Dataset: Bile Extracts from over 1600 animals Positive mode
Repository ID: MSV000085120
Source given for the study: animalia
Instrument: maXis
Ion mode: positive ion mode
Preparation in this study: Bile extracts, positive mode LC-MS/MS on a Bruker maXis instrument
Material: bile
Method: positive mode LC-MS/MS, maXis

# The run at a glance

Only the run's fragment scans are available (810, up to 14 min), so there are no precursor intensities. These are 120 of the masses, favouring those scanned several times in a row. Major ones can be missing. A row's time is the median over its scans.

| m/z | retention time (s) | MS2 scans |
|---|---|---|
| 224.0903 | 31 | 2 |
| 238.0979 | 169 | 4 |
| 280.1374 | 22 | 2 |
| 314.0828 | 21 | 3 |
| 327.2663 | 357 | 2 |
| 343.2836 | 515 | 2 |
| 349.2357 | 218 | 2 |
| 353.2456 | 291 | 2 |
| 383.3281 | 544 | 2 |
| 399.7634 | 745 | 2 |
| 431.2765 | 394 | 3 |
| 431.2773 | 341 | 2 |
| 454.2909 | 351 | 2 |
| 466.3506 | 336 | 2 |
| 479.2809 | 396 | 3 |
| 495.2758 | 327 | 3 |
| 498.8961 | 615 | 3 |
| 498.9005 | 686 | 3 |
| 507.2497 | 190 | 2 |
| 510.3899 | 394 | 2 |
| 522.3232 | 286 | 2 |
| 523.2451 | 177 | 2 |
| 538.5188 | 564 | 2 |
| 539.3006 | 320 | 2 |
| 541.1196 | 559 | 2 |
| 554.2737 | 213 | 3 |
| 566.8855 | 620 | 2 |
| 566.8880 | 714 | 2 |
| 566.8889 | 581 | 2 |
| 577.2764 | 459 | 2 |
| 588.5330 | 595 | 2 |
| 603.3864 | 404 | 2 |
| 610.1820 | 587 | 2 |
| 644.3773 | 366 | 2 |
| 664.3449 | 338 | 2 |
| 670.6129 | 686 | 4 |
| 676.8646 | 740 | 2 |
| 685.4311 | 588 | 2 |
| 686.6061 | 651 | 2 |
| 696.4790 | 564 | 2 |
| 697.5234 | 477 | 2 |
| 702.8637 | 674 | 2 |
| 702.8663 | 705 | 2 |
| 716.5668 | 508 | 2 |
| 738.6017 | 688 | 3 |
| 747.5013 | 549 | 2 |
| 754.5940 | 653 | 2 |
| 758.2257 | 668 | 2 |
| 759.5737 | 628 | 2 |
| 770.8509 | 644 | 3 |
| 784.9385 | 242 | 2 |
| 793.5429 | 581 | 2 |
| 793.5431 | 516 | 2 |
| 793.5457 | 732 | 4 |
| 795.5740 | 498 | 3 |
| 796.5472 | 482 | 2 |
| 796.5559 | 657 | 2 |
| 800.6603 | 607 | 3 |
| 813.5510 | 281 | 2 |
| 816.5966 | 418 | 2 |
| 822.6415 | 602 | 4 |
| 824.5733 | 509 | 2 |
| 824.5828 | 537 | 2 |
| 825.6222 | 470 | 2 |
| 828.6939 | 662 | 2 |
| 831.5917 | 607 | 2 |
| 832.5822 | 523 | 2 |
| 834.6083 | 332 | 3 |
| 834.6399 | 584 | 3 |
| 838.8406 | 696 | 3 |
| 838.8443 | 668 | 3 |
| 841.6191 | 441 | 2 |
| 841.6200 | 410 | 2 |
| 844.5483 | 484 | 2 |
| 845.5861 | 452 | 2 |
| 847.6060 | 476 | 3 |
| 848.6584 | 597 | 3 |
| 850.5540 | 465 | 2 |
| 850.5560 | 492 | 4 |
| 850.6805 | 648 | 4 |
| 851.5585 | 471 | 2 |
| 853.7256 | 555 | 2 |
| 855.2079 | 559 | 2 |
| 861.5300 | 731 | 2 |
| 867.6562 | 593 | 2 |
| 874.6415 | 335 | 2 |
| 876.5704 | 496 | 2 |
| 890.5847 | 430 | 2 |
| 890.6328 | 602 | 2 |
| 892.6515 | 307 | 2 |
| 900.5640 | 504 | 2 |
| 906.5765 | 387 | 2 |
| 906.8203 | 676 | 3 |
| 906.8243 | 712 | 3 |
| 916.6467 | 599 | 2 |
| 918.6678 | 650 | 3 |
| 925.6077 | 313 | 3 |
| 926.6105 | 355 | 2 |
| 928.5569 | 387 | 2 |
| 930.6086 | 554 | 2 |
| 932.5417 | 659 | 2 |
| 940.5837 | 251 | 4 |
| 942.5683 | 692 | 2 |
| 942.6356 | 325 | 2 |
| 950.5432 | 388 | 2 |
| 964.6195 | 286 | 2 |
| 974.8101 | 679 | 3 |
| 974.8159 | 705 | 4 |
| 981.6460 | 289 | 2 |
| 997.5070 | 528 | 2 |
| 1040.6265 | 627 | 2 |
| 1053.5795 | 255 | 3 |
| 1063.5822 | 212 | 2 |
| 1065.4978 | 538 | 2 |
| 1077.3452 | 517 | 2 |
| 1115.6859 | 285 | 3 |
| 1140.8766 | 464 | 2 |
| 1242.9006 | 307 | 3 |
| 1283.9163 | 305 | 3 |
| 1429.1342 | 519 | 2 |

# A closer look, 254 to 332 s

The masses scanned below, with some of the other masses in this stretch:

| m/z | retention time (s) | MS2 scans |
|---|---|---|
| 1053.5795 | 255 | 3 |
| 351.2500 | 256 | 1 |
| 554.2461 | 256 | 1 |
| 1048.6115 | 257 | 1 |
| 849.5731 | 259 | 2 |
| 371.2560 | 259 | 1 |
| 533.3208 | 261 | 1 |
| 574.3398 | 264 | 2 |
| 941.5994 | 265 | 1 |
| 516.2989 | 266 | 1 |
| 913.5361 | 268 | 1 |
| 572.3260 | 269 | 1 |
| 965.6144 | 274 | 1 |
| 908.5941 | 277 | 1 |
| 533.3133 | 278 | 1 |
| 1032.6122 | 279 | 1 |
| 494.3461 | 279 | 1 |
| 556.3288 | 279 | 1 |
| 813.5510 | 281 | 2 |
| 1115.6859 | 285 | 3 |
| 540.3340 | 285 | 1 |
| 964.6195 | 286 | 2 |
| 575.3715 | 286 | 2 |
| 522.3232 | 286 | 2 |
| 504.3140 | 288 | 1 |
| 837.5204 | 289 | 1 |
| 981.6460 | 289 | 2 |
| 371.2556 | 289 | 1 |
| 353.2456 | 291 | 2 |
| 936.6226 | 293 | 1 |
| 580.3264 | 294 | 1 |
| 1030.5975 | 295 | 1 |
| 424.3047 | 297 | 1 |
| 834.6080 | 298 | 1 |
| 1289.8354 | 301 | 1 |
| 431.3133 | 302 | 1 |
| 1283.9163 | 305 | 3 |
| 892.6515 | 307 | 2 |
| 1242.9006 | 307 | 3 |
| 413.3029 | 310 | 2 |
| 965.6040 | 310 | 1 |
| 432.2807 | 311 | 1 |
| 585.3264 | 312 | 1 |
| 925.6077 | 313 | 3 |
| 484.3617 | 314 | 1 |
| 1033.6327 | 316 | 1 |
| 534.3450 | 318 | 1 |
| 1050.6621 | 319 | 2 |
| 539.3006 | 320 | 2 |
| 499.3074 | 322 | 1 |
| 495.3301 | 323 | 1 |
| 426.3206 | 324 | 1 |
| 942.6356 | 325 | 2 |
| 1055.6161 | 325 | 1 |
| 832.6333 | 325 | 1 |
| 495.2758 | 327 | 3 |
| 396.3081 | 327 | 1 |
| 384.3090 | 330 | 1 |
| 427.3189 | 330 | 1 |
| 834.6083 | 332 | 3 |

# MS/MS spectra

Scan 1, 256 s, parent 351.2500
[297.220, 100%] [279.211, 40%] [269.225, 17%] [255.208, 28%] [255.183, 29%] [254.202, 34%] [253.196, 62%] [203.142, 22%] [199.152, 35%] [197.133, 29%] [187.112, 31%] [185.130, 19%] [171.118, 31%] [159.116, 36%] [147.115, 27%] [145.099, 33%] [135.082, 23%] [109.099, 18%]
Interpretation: Ion C21H35O4+, likely [M+H]+ of C21H34O4; structure open. Class: Steroids and steroid derivatives.
Peak formulas, by exact mass: 297.220 C21H29O+ loss of 3 H2O; 279.211 C21H27+; 269.225 C20H29+; 255.208 C19H27+; 253.196 C19H25+; 203.142 C14H19O+; 187.112 C13H15O+; 185.130 C14H17+; 159.116 C12H15+; 147.115 C11H15+; 145.099 C11H13+

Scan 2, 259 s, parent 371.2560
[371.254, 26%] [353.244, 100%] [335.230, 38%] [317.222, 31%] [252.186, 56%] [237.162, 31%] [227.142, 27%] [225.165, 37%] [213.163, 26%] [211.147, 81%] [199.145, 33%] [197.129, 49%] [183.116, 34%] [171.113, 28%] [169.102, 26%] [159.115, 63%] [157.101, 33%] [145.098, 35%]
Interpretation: Composition C24H35O3+; not identified further. Class: Steroids and steroid derivatives.
Peak formulas, by exact mass: 371.254 precursor; 353.244 C24H33O2+ loss of H2O; 317.222 C24H29+ loss of 3 H2O; 237.162 C18H21+; 227.142 C16H19O+; 213.163 C16H21+; 211.147 C16H19+; 183.116 C14H15+; 169.102 C13H13+; 159.115 C12H15+; 157.101 C12H13+

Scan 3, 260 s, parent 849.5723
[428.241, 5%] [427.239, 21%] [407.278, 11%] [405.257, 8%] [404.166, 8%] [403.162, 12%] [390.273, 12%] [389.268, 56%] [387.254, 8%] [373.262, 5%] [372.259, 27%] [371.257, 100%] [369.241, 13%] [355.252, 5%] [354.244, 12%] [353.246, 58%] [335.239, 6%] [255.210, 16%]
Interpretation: Composition C48H81O12+; not identified further. Class: Steroids and steroid derivatives.
Peak formulas, by exact mass: 427.239 C33H31+; 407.278 C24H39O5+; 405.257 C31H33+; 389.268 C24H37O4+; 387.254 C24H35O4+; 371.257 C24H35O3+; 369.241 C24H33O3+; 353.246 C24H33O2+; 335.239 C17H35O6+; 255.210 C19H27+

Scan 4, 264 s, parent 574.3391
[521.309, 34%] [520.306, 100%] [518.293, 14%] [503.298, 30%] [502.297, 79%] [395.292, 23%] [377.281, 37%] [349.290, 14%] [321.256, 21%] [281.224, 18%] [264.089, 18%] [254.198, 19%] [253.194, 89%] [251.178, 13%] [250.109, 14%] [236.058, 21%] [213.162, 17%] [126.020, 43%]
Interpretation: [M+H]+ of C29H51NO8S; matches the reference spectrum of CC(CCC(O)C(C)C(=O)NCCS(=O)(=O)O)C1CCC2C3C(O)CC4CC(O)CCC4(C)C3CC(O)C12C.
Peak formulas, by exact mass: 520.306 C29H46NO5S+ loss of 3 H2O; 502.297 C29H44NO4S+; 321.256 C21H37S+; 281.224 C21H29+; 264.089 C10H18NO5S+; 253.194 C19H25+; 250.109 C10H20NO4S+; 236.058 C8H14NO5S+; 213.162 C16H21+; 126.020 C2H8NO3S+

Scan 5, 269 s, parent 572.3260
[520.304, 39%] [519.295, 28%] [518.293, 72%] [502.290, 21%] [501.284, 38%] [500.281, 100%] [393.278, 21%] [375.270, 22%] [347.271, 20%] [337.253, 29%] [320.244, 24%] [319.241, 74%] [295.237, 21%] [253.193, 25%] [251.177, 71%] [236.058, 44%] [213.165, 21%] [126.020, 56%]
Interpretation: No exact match. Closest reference: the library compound, CC(CCC(O)C(C)C(=O)NCCS(=O)(=O)O)C1CCC2C3C(O)CC4CC(O)CCC4(C)C3CC(O)C12C ([M+H]+ 574.3408), shifted by -2.0157 (-H2). Likely C29H49NO8S, observed as [M+H]+. Most simply two fewer hydrogens (one more ring or double bond), position undetermined. The formula is firmer than the structure.
Peak formulas, by exact mass: 518.293 C29H44NO5S+ loss of 3 H2O; 500.281 C29H42NO4S+; 347.271 C26H35+; 337.253 C21H37OS+; 319.241 C21H35S+; 253.193 C19H25+; 251.177 C19H23+; 236.058 C8H14NO5S+; 213.165 C13H25S+; 126.020 C2H8NO3S+

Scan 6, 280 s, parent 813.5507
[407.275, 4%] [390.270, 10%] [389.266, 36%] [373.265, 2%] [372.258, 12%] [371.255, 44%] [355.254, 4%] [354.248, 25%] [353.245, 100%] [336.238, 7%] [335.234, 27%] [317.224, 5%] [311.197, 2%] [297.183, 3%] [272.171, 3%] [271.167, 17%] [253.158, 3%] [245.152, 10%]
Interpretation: Composition C48H77O10+; not identified further. Class: Steroids and steroid derivatives.
Peak formulas, by exact mass: 389.266 C24H37O4+; 371.255 C24H35O3+; 353.245 C24H33O2+; 335.234 C24H31O+; 317.224 C24H29+; 271.167 C18H23O2+; 245.152 C16H21O2+

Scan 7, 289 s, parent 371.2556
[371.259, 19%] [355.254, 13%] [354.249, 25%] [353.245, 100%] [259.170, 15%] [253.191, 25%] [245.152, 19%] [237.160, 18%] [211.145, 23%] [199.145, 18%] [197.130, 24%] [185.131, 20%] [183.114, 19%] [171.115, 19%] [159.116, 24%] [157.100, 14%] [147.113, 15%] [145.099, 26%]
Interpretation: Composition C24H35O3+; not identified further. Class: Steroids and steroid derivatives.
Peak formulas, by exact mass: 371.259 precursor; 353.245 C24H33O2+ loss of H2O; 253.191 C19H25+; 245.152 C16H21O2+; 237.160 C18H21+; 199.145 C15H19+; 197.130 C15H17+; 185.131 C14H17+; 183.114 C14H15+; 171.115 C13H15+; 159.116 C12H15+; 157.100 C12H13+; 145.099 C11H13+

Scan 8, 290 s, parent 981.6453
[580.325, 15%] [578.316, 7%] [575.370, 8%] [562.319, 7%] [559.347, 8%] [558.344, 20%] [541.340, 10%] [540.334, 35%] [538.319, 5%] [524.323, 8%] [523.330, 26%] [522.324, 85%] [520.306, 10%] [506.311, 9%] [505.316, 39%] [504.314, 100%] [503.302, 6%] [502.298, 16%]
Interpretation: Ion formula probably C54H90N2NaO12+. A better scan would help confirm this.
Peak formulas, by exact mass: 540.334 C25H50NO11+

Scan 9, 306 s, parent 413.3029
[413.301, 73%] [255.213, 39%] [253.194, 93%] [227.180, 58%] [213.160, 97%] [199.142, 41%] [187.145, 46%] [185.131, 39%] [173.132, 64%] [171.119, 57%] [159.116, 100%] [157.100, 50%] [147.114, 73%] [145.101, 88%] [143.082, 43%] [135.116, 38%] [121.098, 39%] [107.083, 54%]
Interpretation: Ion C27H41O3+, likely [M+H-2H2O]+ of C27H44O5; structure open. Class: Steroids and steroid derivatives. A better scan would help confirm this.
Peak formulas, by exact mass: 413.301 precursor; 253.194 C19H25+; 185.131 C14H17+; 173.132 C13H17+; 159.116 C12H15+; 157.100 C12H13+; 147.114 C11H15+; 145.101 C11H13+; 135.116 C10H15+

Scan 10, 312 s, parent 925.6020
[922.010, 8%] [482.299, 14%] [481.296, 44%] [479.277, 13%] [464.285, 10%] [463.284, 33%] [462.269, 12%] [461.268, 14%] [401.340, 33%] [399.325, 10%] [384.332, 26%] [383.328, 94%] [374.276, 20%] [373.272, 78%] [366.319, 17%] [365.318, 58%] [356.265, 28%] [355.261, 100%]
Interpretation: Probably LPC O-14:1, C22H46NO6P, as [2M+Na]+. Another ion of the same compound would help confirm this.

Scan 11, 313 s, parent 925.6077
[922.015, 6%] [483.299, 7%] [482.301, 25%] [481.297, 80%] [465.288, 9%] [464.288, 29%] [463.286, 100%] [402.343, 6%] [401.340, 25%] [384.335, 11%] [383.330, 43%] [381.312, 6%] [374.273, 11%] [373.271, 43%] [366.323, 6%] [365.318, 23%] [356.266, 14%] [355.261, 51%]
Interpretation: Tentatively the lipid LPC O-14:1 (C22H46NO6P, [2M+Na]+). Another ion of the same compound would help confirm this.

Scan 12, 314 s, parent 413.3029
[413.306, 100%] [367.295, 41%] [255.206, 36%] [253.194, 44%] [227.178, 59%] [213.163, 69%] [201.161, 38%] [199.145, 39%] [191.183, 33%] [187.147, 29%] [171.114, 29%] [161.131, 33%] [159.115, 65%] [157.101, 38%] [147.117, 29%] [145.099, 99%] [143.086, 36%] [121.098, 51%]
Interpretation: Level 3: related to the [M+H-2H2O]+ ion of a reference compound, CC(CCC(O)C(C)C(=O)O)C1CCC2C3C(O)CC4CC(O)CCC4(C)C3CCC12C, with -H2 (-2.0157 Da). Ion formula C27H41O3+. The link is tentative.
Peak formulas, by exact mass: 413.306 precursor; 253.194 C19H25+; 227.178 C17H23+; 213.163 C16H21+; 201.161 C15H21+; 199.145 C15H19+; 187.147 C14H19+; 161.131 C12H17+; 159.115 C12H15+; 157.101 C12H13+; 147.117 C11H15+; 145.099 C11H13+; 143.086 C11H11+

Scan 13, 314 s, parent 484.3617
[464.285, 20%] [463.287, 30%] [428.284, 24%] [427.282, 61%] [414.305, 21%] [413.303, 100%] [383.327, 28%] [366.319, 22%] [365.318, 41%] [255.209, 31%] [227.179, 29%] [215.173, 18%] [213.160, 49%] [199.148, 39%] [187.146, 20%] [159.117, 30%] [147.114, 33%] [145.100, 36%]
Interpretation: Ion formula probably C27H50NO6+. Class: Steroids and steroid derivatives.
Candidates for C27H46O6 [M+NH4]+, with the chance of each: 10% COCCOC(=O)CCC(C)C1CCC2C3C(O)CC4CC(O)CCC4(C)C3CC(O)C12C; 8% CC(CCC(O)C(C)C(=O)O)C1CCC2C3C(O)CC4CC(O)CCC4(C)C3CC(O)C12C; 8% CC(CC(O)CC(C)C1CCC2C3C(O)CC4CC(O)CCC4(C)C3CC(O)C12C)C(=O)O; 7% COC(=O)CCC(C)C1CCC2C3C(O)CC4CC(OCCO)CCC4(C)C3CC(O)C12C; 5% CCC1C(O)C2C(CC(O)C3(C)C(C(C)CC(CO)C(=O)O)CCC23)C2(C)CCC(O)CC12; 62% not listed
Peak formulas, by exact mass: 413.303 C27H41O3+; 255.209 C19H27+; 227.179 C17H23+; 213.160 C16H21+; 199.148 C15H19+; 187.146 C14H19+; 159.117 C12H15+; 147.114 C11H15+; 145.100 C11H13+

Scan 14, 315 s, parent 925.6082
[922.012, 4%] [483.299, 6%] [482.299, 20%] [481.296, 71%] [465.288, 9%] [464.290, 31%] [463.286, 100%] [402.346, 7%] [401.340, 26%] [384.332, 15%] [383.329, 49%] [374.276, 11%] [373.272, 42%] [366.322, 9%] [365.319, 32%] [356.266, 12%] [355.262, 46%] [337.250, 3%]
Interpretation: Tentatively the lipid LPC O-14:1 (C22H46NO6P, [2M+Na]+). Another ion of the same compound would help confirm this.

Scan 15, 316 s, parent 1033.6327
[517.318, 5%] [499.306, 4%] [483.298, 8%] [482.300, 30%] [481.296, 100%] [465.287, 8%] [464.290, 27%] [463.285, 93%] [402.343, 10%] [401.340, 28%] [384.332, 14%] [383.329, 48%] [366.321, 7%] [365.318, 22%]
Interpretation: Ion formula probably C54H97O14S2+. Class: Steroids and steroid derivatives.

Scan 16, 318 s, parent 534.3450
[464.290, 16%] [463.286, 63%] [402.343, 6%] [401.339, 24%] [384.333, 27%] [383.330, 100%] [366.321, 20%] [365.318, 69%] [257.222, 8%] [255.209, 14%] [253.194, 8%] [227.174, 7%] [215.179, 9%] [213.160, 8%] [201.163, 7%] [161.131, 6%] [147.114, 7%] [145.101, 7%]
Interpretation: Ion formula probably C27H52NO7S+.
Peak formulas, by exact mass: 463.286 C27H43O4S+; 401.339 C24H49O2S+; 383.330 C24H47OS+; 365.318 C24H45S+; 255.209 C19H27+; 253.194 C19H25+; 215.179 C16H23+; 201.163 C15H21+; 161.131 C12H17+; 145.101 C11H13+

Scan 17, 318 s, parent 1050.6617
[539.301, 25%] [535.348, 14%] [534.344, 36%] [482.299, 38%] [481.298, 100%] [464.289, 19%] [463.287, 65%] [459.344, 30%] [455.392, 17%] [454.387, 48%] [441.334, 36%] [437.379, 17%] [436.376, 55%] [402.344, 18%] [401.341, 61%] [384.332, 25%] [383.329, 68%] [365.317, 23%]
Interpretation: Ion C54H100NO14S2+, likely [2M+NH4]+ of C27H48O7S; structure open. Class: Steroids and steroid derivatives. Another ion of the same compound would help confirm this.
Peak formulas, by exact mass: 454.387 C27H52NO4+; 436.376 C27H50NO3+; 365.317 C27H41+

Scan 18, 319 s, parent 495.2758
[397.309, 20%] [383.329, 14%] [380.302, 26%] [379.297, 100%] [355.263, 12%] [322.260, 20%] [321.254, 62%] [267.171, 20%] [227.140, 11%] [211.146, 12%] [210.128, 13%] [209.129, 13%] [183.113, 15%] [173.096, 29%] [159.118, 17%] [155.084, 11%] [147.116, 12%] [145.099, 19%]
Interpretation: Ion C27H43O6S+, likely [M+H-2H2O]+ of C27H46O8S; structure open. Class: Steroids and steroid derivatives. A better scan would help confirm this.
Peak formulas, by exact mass: 397.309 C27H41O2+ loss of H2O4S; 379.297 C24H43OS+; 321.254 C24H33+; 267.171 C19H23O+; 227.140 C16H19O+; 211.146 C16H19+; 173.096 C12H13O+; 159.118 C9H19S+; 155.084 C12H11+; 147.116 C11H15+; 145.099 C11H13+

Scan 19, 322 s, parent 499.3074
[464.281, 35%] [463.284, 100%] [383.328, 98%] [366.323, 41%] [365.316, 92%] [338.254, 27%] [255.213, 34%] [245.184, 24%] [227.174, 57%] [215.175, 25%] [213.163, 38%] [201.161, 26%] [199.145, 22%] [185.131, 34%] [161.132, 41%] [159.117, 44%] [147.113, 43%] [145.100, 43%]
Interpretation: Comes out with scan 17, and the two masses fit one molecule, C27H48O7S, as [2M+NH4]+ there and [M+H-H2O]+ here. So this ion is probably C27H47O6S+.
Peak formulas, by exact mass: 463.284 C27H43O4S+ loss of 2 H2O; 383.328 C24H47OS+; 255.213 C16H31S+; 213.163 C16H21+; 201.161 C15H21+; 185.131 C14H17+; 161.132 C12H17+; 159.117 C12H15+; 145.100 C11H13+

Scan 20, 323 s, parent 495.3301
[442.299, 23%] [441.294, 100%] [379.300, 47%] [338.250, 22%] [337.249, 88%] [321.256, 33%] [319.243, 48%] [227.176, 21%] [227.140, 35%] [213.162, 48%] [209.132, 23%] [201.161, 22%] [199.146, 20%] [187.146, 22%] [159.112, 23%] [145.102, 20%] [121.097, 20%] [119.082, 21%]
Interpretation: [M+H]+ of C28H46O7; best candidate, uncertain: CCOC(=O)COC(=O)CCC(C)C1CCC2C3C(O)CC4CC(O)CCC4(C)C3CC(O)C12C. Class: Steroids and steroid derivatives.
Candidates for C28H46O7 [M+H]+, with the chance of each: 53% CCOC(=O)COC(=O)CCC(C)C1CCC2C3C(O)CC4CC(O)CCC4(C)C3CC(O)C12C; 4% CC(CCCOC(=O)CCC(=O)O)C1CCC2C3C(O)CC4CC(O)CCC4(C)C3CC(O)C12C; 4% CCOC(=O)OC1CCC2(C)C(C1)CC(O)C1C2CC(O)C2(C)C(C(C)CCC(=O)OC)CCC12; 39% not listed
Peak formulas, by exact mass: 441.294 C28H41O4+ loss of 3 H2O; 227.176 C17H23+; 227.140 C16H19O+; 213.162 C16H21+; 209.132 C16H17+; 199.146 C15H19+; 187.146 C14H19+

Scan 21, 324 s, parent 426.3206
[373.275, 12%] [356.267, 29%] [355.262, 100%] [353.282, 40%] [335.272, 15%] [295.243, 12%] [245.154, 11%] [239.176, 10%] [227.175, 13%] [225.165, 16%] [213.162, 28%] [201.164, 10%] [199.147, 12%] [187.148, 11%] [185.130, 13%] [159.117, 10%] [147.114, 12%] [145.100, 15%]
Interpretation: Composition C24H44NO5+; not identified further. Class: Steroids and steroid derivatives.
Peak formulas, by exact mass: 373.275 C24H37O3+ loss of 2 H2O + NH3; 355.262 C24H35O2+; 295.243 C22H31+; 213.162 C16H21+; 201.164 C15H21+; 199.147 C15H19+; 187.148 C14H19+; 185.130 C14H17+; 159.117 C12H15+; 145.100 C11H13+

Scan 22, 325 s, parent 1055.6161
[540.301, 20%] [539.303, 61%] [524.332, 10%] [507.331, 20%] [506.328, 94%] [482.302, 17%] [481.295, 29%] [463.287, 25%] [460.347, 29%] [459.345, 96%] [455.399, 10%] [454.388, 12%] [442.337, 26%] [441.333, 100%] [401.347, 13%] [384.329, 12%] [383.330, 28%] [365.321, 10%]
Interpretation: Ion C54H96NaO14S2+, likely [2M+Na]+ of C27H48O7S; structure open. Class: Steroids and steroid derivatives. Another ion of the same compound would help confirm this.

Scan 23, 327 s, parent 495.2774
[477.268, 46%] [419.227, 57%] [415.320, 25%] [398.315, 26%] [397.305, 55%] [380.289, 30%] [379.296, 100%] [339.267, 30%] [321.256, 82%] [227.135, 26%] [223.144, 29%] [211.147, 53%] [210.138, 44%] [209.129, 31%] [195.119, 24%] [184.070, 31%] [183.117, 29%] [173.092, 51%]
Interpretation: Mass differences fit H2O to 477.268, SO3 to 415.320.

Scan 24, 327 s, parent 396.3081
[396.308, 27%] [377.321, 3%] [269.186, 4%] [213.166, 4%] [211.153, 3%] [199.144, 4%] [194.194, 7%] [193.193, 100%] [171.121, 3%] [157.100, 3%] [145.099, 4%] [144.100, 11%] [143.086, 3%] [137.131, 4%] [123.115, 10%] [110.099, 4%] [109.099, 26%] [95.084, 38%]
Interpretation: Composition C23H42NO4+; not identified further. Class: Fatty Acyls. A better scan would help confirm this.
Peak formulas, by exact mass: 396.308 precursor; 193.193 C14H25+; 144.100 C7H14NO2+; 137.131 C10H17+; 123.115 C9H15+; 95.084 C7H11+

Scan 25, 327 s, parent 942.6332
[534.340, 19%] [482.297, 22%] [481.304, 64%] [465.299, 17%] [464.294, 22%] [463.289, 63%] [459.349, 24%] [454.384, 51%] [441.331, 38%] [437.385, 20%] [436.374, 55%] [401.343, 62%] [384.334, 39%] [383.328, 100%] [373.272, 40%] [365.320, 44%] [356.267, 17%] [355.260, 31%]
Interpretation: Ion formula probably C54H88NO12+. Another ion of the same compound would help confirm this.
Peak formulas, by exact mass: 534.340 C30H48NO7+; 482.297 C22H44NO10+; 481.304 C34H41O2+; 463.289 C23H43O9+; 454.384 C27H52NO4+; 441.331 C29H45O3+; 436.374 C27H50NO3+; 401.343 C27H45O2+; 383.328 C27H43O+; 373.272 C24H37O3+; 365.320 C27H41+; 355.260 C24H35O2+

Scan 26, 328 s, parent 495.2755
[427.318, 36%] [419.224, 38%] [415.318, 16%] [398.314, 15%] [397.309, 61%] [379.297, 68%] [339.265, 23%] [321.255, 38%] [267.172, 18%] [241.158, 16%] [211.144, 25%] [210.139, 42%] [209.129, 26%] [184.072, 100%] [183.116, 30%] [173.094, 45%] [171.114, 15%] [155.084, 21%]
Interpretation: Mass differences fit SO3 to 415.318.

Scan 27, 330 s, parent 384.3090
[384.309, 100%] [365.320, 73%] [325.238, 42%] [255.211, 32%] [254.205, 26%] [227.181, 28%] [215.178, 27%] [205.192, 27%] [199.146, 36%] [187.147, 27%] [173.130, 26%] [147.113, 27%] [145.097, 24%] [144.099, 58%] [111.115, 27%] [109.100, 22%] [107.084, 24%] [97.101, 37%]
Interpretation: Ion formula probably C22H42NO4+. A better scan would help confirm this.

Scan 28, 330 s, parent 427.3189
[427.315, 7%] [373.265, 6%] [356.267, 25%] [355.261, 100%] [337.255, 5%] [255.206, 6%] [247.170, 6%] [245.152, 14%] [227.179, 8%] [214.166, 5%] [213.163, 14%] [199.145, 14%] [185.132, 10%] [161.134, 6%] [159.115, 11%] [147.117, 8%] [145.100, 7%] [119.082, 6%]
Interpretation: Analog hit: cholic acid | CC(CCC(=O)O)C1CCC2C3C(O)CC4CC(O)CCC4(C)C3CC(O)C12C | [M+H-2H2O]+ | delta +54.0470 | +C4H6. That gives C28H43O3+. The scaffold is a hypothesis.
Peak formulas, by exact mass: 427.315 precursor; 355.261 C24H35O2+ loss of C4H8O; 247.170 C16H23O2+; 245.152 C16H21O2+; 227.179 C17H23+; 213.163 C16H21+; 199.145 C15H19+; 185.132 C14H17+; 159.115 C12H15+; 147.117 C11H15+; 145.100 C11H13+

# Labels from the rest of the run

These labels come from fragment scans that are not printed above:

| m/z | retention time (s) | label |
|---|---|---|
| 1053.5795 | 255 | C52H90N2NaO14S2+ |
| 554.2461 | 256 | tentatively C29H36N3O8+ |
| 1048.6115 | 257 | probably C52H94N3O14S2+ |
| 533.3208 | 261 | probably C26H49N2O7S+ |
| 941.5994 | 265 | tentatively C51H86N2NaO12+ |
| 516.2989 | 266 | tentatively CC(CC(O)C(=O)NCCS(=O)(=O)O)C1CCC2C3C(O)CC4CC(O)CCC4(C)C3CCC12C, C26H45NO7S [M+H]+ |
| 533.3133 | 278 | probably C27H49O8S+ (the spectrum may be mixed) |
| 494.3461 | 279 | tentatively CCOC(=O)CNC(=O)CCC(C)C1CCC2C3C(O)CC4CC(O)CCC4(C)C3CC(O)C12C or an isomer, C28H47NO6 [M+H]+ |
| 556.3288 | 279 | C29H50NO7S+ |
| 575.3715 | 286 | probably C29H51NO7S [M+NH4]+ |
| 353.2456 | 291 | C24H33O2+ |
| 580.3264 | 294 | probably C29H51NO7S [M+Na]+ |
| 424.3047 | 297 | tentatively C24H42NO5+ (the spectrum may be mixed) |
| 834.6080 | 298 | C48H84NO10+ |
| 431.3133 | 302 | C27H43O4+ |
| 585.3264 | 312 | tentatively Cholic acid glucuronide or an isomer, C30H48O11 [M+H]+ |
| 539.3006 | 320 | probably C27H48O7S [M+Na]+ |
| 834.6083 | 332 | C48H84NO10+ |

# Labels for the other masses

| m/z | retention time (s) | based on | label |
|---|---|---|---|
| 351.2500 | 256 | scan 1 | probably C21H34O4 [M+H]+ |
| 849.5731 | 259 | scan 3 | C48H81O12+ |
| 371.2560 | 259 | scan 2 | C24H35O3+ |
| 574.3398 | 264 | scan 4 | putatively CC(CCC(O)C(C)C(=O)NCCS(=O)(=O)O)C1CCC2C3C(O)CC4CC(O)CCC4(C)C3CC(O)C12C, C29H51NO8S [M+H]+ |
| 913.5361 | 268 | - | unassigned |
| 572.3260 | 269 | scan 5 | probably C29H49NO8S [M+H]+ |
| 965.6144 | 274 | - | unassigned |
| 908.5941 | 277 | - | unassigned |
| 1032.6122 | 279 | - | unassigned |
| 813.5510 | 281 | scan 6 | C48H77O10+ |
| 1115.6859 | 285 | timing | probably [2M+H]+ of the molecule that gives 575.3715 (C29H51NO7S) |
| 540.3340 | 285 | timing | probably [M+H-H2O]+ of the molecule that gives 575.3715 (C29H51NO7S) |
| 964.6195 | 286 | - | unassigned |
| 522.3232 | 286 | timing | probably [M+H-2H2O]+ of the molecule that gives 575.3715 (C29H51NO7S) |
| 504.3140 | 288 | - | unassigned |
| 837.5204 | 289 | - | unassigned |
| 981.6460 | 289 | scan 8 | tentatively C54H90N2NaO12+ |
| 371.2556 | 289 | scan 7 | C24H35O3+ |
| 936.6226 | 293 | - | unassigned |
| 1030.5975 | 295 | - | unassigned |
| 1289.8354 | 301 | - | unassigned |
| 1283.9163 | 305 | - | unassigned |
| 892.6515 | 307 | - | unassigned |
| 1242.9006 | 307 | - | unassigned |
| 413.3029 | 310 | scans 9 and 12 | probably C27H44O5 [M+H-2H2O]+ |
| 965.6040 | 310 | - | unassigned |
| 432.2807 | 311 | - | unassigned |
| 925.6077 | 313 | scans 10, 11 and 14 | likely LPC O-14:1, C22H46NO6P [2M+Na]+ |
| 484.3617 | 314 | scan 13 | tentatively C27H50NO6+ |
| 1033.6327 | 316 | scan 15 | tentatively C54H97O14S2+ |
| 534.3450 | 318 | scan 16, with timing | probably [M+NH4]+ of the molecule that gives 539.3006 (C27H48O7S) |
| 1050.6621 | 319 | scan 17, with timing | probably [2M+NH4]+ of the molecule that gives 539.3006 (C27H48O7S) |
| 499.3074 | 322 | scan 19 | tentatively C27H47O6S+ |
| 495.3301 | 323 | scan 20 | tentatively CCOC(=O)COC(=O)CCC(C)C1CCC2C3C(O)CC4CC(O)CCC4(C)C3CC(O)C12C, C28H46O7 [M+H]+ |
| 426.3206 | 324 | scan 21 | C24H44NO5+ |
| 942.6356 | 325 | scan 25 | tentatively C54H88NO12+ |
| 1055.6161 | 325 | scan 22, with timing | probably [2M+Na]+ of the molecule that gives 539.3006 (C27H48O7S) |
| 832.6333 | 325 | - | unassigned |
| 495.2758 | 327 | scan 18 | probably C27H46O8S [M+H-2H2O]+ |
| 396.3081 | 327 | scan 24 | probably C23H42NO4+ |
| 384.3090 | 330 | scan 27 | tentatively C22H42NO4+ |
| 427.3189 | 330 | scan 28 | C28H43O3+ |

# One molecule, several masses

- At 286 s, 4 masses probably come from one molecule, C29H51NO7S: 575.3715 [M+NH4]+, 540.3340 [M+H-H2O]+, 522.3232 [M+H-2H2O]+ and 1115.6859 [2M+H]+.
- At 320 s, 4 masses probably come from one molecule, C27H48O7S: 539.3006 [M+Na]+, 534.3450 [M+NH4]+, 1055.6161 [2M+Na]+ and 1050.6621 [2M+NH4]+.